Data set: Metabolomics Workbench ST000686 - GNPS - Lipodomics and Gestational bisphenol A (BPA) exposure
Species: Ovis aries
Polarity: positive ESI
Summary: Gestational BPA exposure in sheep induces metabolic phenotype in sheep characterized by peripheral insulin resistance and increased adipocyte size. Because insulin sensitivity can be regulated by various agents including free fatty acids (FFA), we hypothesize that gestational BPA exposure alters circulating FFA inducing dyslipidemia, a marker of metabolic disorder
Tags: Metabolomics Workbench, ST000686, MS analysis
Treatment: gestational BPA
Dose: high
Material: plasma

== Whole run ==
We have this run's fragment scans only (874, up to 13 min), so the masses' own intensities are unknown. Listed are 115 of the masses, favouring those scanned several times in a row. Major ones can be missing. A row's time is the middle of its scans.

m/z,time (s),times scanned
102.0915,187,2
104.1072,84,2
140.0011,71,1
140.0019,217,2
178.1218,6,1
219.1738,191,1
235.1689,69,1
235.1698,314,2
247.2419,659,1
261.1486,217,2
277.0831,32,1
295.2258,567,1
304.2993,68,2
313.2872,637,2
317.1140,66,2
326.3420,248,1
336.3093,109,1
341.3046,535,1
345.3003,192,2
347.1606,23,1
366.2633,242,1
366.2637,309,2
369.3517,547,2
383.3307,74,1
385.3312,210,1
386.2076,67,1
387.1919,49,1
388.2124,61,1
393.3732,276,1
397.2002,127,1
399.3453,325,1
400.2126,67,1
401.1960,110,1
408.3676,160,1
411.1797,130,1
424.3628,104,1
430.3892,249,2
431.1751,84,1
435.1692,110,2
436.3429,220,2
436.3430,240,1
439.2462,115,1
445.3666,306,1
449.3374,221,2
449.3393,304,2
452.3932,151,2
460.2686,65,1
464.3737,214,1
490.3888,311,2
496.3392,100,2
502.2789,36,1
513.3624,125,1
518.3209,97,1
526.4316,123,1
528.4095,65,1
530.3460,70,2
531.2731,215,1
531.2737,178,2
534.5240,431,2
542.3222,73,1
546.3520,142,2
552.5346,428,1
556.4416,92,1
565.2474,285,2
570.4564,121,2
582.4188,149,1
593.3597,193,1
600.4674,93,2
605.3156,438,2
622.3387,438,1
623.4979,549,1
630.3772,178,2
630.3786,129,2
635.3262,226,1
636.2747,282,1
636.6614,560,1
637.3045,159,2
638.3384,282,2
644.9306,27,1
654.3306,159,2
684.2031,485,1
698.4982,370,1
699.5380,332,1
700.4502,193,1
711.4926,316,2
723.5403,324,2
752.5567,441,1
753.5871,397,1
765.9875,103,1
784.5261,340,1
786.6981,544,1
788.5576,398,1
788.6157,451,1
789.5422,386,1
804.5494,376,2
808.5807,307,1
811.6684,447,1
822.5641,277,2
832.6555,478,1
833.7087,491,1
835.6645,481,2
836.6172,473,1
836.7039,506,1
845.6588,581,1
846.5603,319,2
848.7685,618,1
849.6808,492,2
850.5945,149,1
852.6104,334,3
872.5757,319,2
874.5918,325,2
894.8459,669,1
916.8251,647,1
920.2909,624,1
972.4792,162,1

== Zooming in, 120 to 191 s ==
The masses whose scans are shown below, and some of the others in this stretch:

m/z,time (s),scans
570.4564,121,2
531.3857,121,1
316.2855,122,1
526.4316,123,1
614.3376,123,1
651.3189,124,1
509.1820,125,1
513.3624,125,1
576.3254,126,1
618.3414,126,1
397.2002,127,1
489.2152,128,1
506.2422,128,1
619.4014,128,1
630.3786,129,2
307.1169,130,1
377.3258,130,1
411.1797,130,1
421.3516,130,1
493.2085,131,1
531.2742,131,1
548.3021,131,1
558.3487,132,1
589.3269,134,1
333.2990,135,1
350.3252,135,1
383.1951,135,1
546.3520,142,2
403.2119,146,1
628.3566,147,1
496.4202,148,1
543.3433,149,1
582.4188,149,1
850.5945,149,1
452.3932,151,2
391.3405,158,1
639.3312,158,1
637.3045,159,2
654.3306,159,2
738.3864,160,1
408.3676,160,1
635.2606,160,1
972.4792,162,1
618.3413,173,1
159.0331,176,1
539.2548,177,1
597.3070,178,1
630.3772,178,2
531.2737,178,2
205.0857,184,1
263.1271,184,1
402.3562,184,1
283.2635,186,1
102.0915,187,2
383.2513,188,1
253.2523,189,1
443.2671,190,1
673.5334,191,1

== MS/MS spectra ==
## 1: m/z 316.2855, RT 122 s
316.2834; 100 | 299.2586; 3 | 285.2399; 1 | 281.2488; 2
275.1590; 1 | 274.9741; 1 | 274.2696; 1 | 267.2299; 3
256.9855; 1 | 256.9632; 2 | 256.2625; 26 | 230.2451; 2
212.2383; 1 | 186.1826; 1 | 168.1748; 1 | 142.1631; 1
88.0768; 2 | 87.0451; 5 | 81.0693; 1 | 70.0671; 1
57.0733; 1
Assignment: Mass differences fit NH3 to 299.2586, C2H4O2 to 256.2625. Formula candidates: C18H38NO3+, score 0.70. If C18H38NO3+: peaks explained: 299.2586 C18H35O3+, 285.2399 C17H33O3+, 267.2299 C17H31O2+, 256.2625 C16H34NO+. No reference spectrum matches.

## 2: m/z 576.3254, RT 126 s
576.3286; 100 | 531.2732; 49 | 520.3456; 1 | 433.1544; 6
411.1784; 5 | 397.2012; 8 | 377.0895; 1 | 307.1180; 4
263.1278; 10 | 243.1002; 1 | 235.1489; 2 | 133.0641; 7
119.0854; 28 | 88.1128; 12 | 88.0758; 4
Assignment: Small ions: 119.0854 C9H11+, 88.1128 C5H14N+, 88.0758 C4H10NO+. No confident formula. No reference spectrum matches.

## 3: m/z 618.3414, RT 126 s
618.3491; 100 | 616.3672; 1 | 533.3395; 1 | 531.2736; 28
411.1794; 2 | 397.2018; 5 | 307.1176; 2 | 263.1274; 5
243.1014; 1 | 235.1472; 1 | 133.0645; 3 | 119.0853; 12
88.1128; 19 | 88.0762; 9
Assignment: Small ions: 119.0853 C9H11+, 88.1128 C5H14N+, 88.0762 C4H10NO+. Formula candidates: C37H48NO7+, score 0.15. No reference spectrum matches.

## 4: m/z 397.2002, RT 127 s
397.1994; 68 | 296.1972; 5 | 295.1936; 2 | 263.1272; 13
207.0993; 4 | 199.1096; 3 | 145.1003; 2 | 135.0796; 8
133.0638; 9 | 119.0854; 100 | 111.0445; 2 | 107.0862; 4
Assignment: The ion is C24H29O5+.
Peak formulas, by exact mass:
  m/z 119.0854 C9H11+
  m/z 133.0638 C9H9O+
  m/z 135.0796 C9H11O+
  m/z 263.1272 C15H19O4+
  m/z 397.1994 C24H29O5+ (precursor)
Candidates for C24H30O6 [M+H-H2O]+, with the chance of each:
  Dimethyldibenzylidene sorbitol, Cc1ccc(C2OC3COC(c4ccc(C)c(C)c4)OC3C(C(O)CO)O2)cc1C (0.21)
  Cc1ccc(C)c(C2OC3COC(c4cc(C)ccc4C)OC3C(C(O)CO)O2)c1 (0.04)
  other (0.75)

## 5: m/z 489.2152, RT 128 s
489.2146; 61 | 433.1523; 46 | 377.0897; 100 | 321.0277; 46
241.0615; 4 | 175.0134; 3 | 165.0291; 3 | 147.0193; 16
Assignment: Ion formula probably C23H39O7P2+. Another ion of the same compound would help confirm this.
Peak formulas, by exact mass:
  m/z 147.0193 C5H8O3P+
  m/z 241.0615 C11H14O4P+
  m/z 321.0277 C11H15O7P2+
  m/z 377.0897 C15H23O7P2+
  m/z 433.1523 C19H31O7P2+
  m/z 489.2146 C23H39O7P2+ (precursor)

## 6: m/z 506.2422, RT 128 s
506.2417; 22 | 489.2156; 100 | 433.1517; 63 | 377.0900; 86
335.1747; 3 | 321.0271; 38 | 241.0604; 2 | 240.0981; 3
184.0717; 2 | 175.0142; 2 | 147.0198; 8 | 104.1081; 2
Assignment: Likely formula C23H38O7P2 ([M+NH4]+, ion C23H42NO7P2+).
Peak formulas, by exact mass:
  m/z 147.0198 C5H8O3P+
  m/z 321.0271 C11H15O7P2+
  m/z 377.0900 C15H23O7P2+
  m/z 433.1517 C19H31O7P2+
  m/z 489.2156 C23H39O7P2+
  m/z 506.2417 C23H42NO7P2+ (precursor)
Candidates for C23H38O7P2 [M+NH4]+, with the chance of each:
  CC(C)(C)c1cc(C(C)(C)C)c(OP2OCC3(CO2)COP(=O)(O)OC3)c(C(C)(C)C)c1 (in silico) (0.18)
  other (0.82)

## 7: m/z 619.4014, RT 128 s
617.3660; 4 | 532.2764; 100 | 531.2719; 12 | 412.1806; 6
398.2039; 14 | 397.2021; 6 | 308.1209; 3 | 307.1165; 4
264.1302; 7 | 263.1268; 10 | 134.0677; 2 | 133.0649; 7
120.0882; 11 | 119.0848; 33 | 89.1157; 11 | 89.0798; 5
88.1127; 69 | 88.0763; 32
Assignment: Small ions: 119.0848 C9H11+, 88.1127 C5H14N+, 88.0763 C4H10NO+. No confident formula. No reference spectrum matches.

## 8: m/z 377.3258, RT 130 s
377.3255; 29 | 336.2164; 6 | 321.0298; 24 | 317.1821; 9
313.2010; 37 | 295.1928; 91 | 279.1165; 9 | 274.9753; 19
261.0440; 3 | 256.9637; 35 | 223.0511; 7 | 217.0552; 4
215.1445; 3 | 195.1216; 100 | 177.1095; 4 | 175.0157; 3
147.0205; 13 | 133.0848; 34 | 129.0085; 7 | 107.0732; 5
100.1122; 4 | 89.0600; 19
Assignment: Ion formula probably C21H45O5+. A better scan would help confirm this.

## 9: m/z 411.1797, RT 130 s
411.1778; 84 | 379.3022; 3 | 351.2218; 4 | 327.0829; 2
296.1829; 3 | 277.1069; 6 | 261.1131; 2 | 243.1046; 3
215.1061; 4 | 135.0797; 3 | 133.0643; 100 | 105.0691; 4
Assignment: Ion formula probably C24H27O6+.
Peak formulas, by exact mass:
  m/z 133.0643 C9H9O+
  m/z 277.1069 C15H17O5+
  m/z 411.1778 C24H27O6+ (precursor)
Candidates for C24H26O6 [M+H]+, with the chance of each:
  CCc1ccc(C(=O)OC2COC3C(OC(=O)c4ccc(CC)cc4)COC23)cc1 (0.05)
  Cc1cc(C)cc(C(=O)OC2COC3C2OC2OC(c4cc(C)cc(C)c4)OC23)c1 (in silico) (0.04)
  Cc1cc(C)cc(C(=O)OC2COC3C(OC(=O)c4cc(C)cc(C)c4)COC23)c1 (in silico) (0.03)
  other (0.88)

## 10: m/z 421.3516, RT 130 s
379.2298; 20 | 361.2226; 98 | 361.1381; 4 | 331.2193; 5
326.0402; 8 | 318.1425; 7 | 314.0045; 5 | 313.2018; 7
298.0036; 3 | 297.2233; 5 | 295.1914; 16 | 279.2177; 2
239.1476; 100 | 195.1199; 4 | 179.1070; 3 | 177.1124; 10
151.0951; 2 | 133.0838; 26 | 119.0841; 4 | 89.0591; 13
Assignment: Ion formula probably C23H49O6+. A better scan would help confirm this.

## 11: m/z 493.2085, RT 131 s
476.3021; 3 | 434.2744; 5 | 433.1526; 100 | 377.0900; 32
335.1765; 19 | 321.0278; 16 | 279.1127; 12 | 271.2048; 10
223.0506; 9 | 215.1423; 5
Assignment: Formula candidates: C26H29N4O6+, score 0.22. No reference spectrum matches.

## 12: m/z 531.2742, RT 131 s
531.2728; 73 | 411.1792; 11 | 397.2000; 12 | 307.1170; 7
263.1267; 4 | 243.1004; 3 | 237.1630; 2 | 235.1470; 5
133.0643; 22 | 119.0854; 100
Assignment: Ion formula probably C33H39O6+. Another ion of the same compound would help confirm this.
Peak formulas, by exact mass:
  m/z 119.0854 C9H11+
  m/z 133.0643 C9H9O+
  m/z 235.1470 C18H19+
  m/z 307.1170 C16H19O6+
  m/z 397.2000 C24H29O5+
  m/z 411.1792 C24H27O6+
  m/z 531.2728 C33H39O6+ (precursor)

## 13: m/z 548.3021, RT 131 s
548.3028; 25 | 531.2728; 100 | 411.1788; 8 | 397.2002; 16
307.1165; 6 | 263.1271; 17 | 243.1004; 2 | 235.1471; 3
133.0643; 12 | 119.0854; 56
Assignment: Likely formula C33H38O6 ([M+NH4]+, ion C33H42NO6+).
Peak formulas, by exact mass:
  m/z 119.0854 C9H11+
  m/z 133.0643 C9H9O+
  m/z 263.1271 C15H19O4+
  m/z 307.1165 C16H19O6+
  m/z 397.2002 C24H29O5+
  m/z 411.1788 C24H27O6+
  m/z 531.2728 C33H39O6+
  m/z 548.3028 C33H42NO6+ (precursor)

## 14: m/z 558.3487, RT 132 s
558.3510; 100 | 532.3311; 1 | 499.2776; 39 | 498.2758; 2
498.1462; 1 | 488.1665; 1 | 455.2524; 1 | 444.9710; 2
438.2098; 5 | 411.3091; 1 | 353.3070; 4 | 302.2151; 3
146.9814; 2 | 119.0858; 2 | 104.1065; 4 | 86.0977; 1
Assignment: Tentatively the lipid LPC 19:1 (C27H54NO7P, [M+Na]+).
Peak formulas, by exact mass:
  m/z 104.1065 C5H14NO+
  m/z 119.0858 C9H11+
  m/z 146.9814 C2H5NaO4P+
  m/z 353.3070 C25H39N+•
  m/z 499.2776 C24H45NaO7P+
  m/z 558.3510 C27H54NNaO7P+ (precursor)

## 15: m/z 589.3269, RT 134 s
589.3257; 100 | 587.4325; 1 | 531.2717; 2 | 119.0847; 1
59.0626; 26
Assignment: Ion formula probably C35H45N2O6+. Another ion of the same compound would help confirm this.

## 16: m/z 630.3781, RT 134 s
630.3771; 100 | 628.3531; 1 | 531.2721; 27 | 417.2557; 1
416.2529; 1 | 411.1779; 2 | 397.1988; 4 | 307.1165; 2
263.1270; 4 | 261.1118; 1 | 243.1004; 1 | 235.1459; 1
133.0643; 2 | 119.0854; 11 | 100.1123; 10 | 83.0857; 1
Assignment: Small ions: 119.0854 C9H11+, 100.1123 C6H14N+. Formula candidates: C32H57NO9P+, score 0.32; C39H52NO6+, score 0.31. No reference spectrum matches.

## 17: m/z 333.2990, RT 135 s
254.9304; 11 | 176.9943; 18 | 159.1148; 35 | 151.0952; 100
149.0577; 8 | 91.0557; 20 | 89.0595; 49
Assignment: Likely formula C19H40O4 ([M+H]+, ion C19H41O4+). Class: Organooxygen compounds. A better scan would help confirm this.
Peak formulas, by exact mass:
  m/z 151.0952 C6H15O4+
Candidates for C19H40O4 [M+H]+, with the chance of each:
  2-[2-(2-tridecoxyethoxy)ethoxy]ethanol, CCCCCCCCCCCCCOCCOCCOCCO (0.35)
  other (0.65)

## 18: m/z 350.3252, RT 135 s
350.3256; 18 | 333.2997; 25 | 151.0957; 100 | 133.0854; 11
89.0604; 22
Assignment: Appears at about the same time as scan 17, and together they fit one molecule, C19H40O4, as [M+H]+ there and [M+NH4]+ here. [M+NH4]+ of C19H40O4; a weak lead is 2-[2-(2-tridecoxyethoxy)ethoxy]ethanol, CCCCCCCCCCCCCOCCOCCOCCO or something close to it. Class: Organooxygen compounds.
Peak formulas, by exact mass:
  m/z 151.0957 C6H15O4+
  m/z 333.2997 C19H41O4+
  m/z 350.3256 C19H44NO4+ (precursor)

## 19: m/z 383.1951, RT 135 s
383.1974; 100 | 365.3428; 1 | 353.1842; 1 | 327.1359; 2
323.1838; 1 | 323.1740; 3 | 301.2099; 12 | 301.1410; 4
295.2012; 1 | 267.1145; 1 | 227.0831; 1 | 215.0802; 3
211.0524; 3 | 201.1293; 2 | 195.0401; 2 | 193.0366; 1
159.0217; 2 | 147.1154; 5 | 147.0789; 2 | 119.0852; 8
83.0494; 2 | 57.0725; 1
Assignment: Mass differences fit C2H4O2 to 323.1740. Small ions: 119.0852 C9H11+, 83.0494 C5H7O+. No confident formula. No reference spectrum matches.

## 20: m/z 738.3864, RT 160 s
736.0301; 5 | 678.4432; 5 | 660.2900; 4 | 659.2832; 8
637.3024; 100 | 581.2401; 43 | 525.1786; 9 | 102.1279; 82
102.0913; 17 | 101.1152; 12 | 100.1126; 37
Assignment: Small ions: 102.1279 C6H16N+, 100.1126 C6H14N+. No confident formula. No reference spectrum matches.

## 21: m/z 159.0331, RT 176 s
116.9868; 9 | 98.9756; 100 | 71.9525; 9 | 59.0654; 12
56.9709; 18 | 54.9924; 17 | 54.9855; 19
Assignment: Likely inorganic or metal-containing ion.

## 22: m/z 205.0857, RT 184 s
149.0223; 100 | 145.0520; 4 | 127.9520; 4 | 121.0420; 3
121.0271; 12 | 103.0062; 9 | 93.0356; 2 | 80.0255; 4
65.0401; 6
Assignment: The ion is C12H13O3+. Class: Benzene and substituted derivatives.
Peak formulas, by exact mass:
  m/z 121.0271 C7H5O2+
  m/z 149.0223 C8H5O3+

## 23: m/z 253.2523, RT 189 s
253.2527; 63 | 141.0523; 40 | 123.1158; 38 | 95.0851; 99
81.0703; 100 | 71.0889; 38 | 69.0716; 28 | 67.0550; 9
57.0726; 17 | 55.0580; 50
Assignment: The ion is C17H33O+. May be an in-source fragment.
Peak formulas, by exact mass:
  m/z 67.0550 C5H7+
  m/z 81.0703 C6H9+
  m/z 95.0851 C7H11+
  m/z 123.1158 C9H15+
  m/z 253.2527 C17H33O+ (precursor)

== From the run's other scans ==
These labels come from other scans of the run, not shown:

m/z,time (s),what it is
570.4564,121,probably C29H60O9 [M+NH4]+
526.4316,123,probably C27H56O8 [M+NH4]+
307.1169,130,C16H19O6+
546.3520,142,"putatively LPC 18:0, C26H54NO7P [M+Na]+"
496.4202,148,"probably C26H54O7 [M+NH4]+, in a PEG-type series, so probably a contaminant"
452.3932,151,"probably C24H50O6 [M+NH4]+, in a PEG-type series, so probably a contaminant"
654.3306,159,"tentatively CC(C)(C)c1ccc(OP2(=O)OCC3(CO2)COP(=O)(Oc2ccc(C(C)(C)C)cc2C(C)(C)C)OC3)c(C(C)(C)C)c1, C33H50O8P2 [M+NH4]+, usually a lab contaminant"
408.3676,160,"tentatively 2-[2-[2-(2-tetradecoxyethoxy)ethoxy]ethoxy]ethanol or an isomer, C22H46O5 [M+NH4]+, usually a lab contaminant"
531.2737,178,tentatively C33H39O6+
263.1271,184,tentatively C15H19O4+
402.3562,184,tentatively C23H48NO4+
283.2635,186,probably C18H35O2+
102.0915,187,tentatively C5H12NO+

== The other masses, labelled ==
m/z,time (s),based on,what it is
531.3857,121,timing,probably [M+Na]+ of the molecule that gives 526.4316 (C27H56O8)
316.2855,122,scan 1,unknown
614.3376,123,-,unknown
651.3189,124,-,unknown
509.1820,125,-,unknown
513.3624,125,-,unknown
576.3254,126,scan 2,unknown
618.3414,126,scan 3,unknown
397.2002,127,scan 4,C24H29O5+
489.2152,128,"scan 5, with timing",probably [M+H]+ of the molecule that gives 506.2422 (C23H38O7P2)
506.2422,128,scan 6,probably C23H38O7P2 [M+NH4]+
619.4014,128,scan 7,unknown
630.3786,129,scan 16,unknown
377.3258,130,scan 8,tentatively C21H45O5+
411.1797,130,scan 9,tentatively C24H27O6+
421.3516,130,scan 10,tentatively C23H49O6+
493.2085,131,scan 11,unknown
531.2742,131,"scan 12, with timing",probably [M+H]+ of the molecule that gives 548.3021 (C33H38O6)
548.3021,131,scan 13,probably C33H38O6 [M+NH4]+
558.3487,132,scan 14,"tentatively LPC 19:1, C27H54NO7P [M+Na]+"
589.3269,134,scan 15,tentatively C35H45N2O6+
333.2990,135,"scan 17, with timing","probably [M+H]+ of the molecule that gives 350.3252 (tentatively 2-[2-(2-tridecoxyethoxy)ethoxy]ethanol or an isomer), usually a lab contaminant"
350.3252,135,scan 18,"tentatively 2-[2-(2-tridecoxyethoxy)ethoxy]ethanol or an isomer, C19H40O4 [M+NH4]+, usually a lab contaminant"
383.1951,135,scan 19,unknown
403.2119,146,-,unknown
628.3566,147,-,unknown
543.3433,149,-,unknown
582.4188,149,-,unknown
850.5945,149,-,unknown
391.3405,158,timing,"probably [M+H]+ of the molecule that gives 408.3676 (C22H46O5), usually a lab contaminant"
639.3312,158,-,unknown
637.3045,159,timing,"probably [M+H]+ of the molecule that gives 654.3306 (C33H50O8P2), usually a lab contaminant"
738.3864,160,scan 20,unknown
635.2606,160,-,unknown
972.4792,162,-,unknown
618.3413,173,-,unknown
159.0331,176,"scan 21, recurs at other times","probably an inorganic or metal-containing ion (perhaps background, or a peak's tail)"
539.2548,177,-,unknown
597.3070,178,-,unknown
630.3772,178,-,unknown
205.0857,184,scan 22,C12H13O3+
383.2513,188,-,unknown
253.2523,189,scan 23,C17H33O+
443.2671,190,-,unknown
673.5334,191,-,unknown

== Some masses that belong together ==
- At 123 s, 2 masses probably come from one molecule, C27H56O8: 526.4316 [M+NH4]+ and 531.3857 [M+Na]+.
- At 128 s, 2 masses probably come from one molecule, C23H38O7P2: 506.2422 [M+NH4]+ and 489.2152 [M+H]+.
- At 131 s, 2 masses probably come from one molecule, C33H38O6: 548.3021 [M+NH4]+ and 531.2742 [M+H]+.
- At 135 s, 2 masses probably come from one molecule, tentatively 2-[2-(2-tridecoxyethoxy)ethoxy]ethanol or an isomer (C19H40O4), usually a lab contaminant: 350.3252 [M+NH4]+ and 333.2990 [M+H]+.
- At 159 s, 2 masses probably come from one molecule, tentatively CC(C)(C)c1ccc(OP2(=O)OCC3(CO2)COP(=O)(Oc2ccc(C(C)(C)C)cc2C(C)(C)C)OC3)c(C(C)(C)C)c1 (C33H50O8P2), usually a lab contaminant: 654.3306 [M+NH4]+ and 637.3045 [M+H]+.
- At 160 s, 2 masses probably come from one molecule, tentatively 2-[2-[2-(2-tetradecoxyethoxy)ethoxy]ethoxy]ethanol or an isomer (C22H46O5), usually a lab contaminant: 408.3676 [M+NH4]+ and 391.3405 [M+H]+.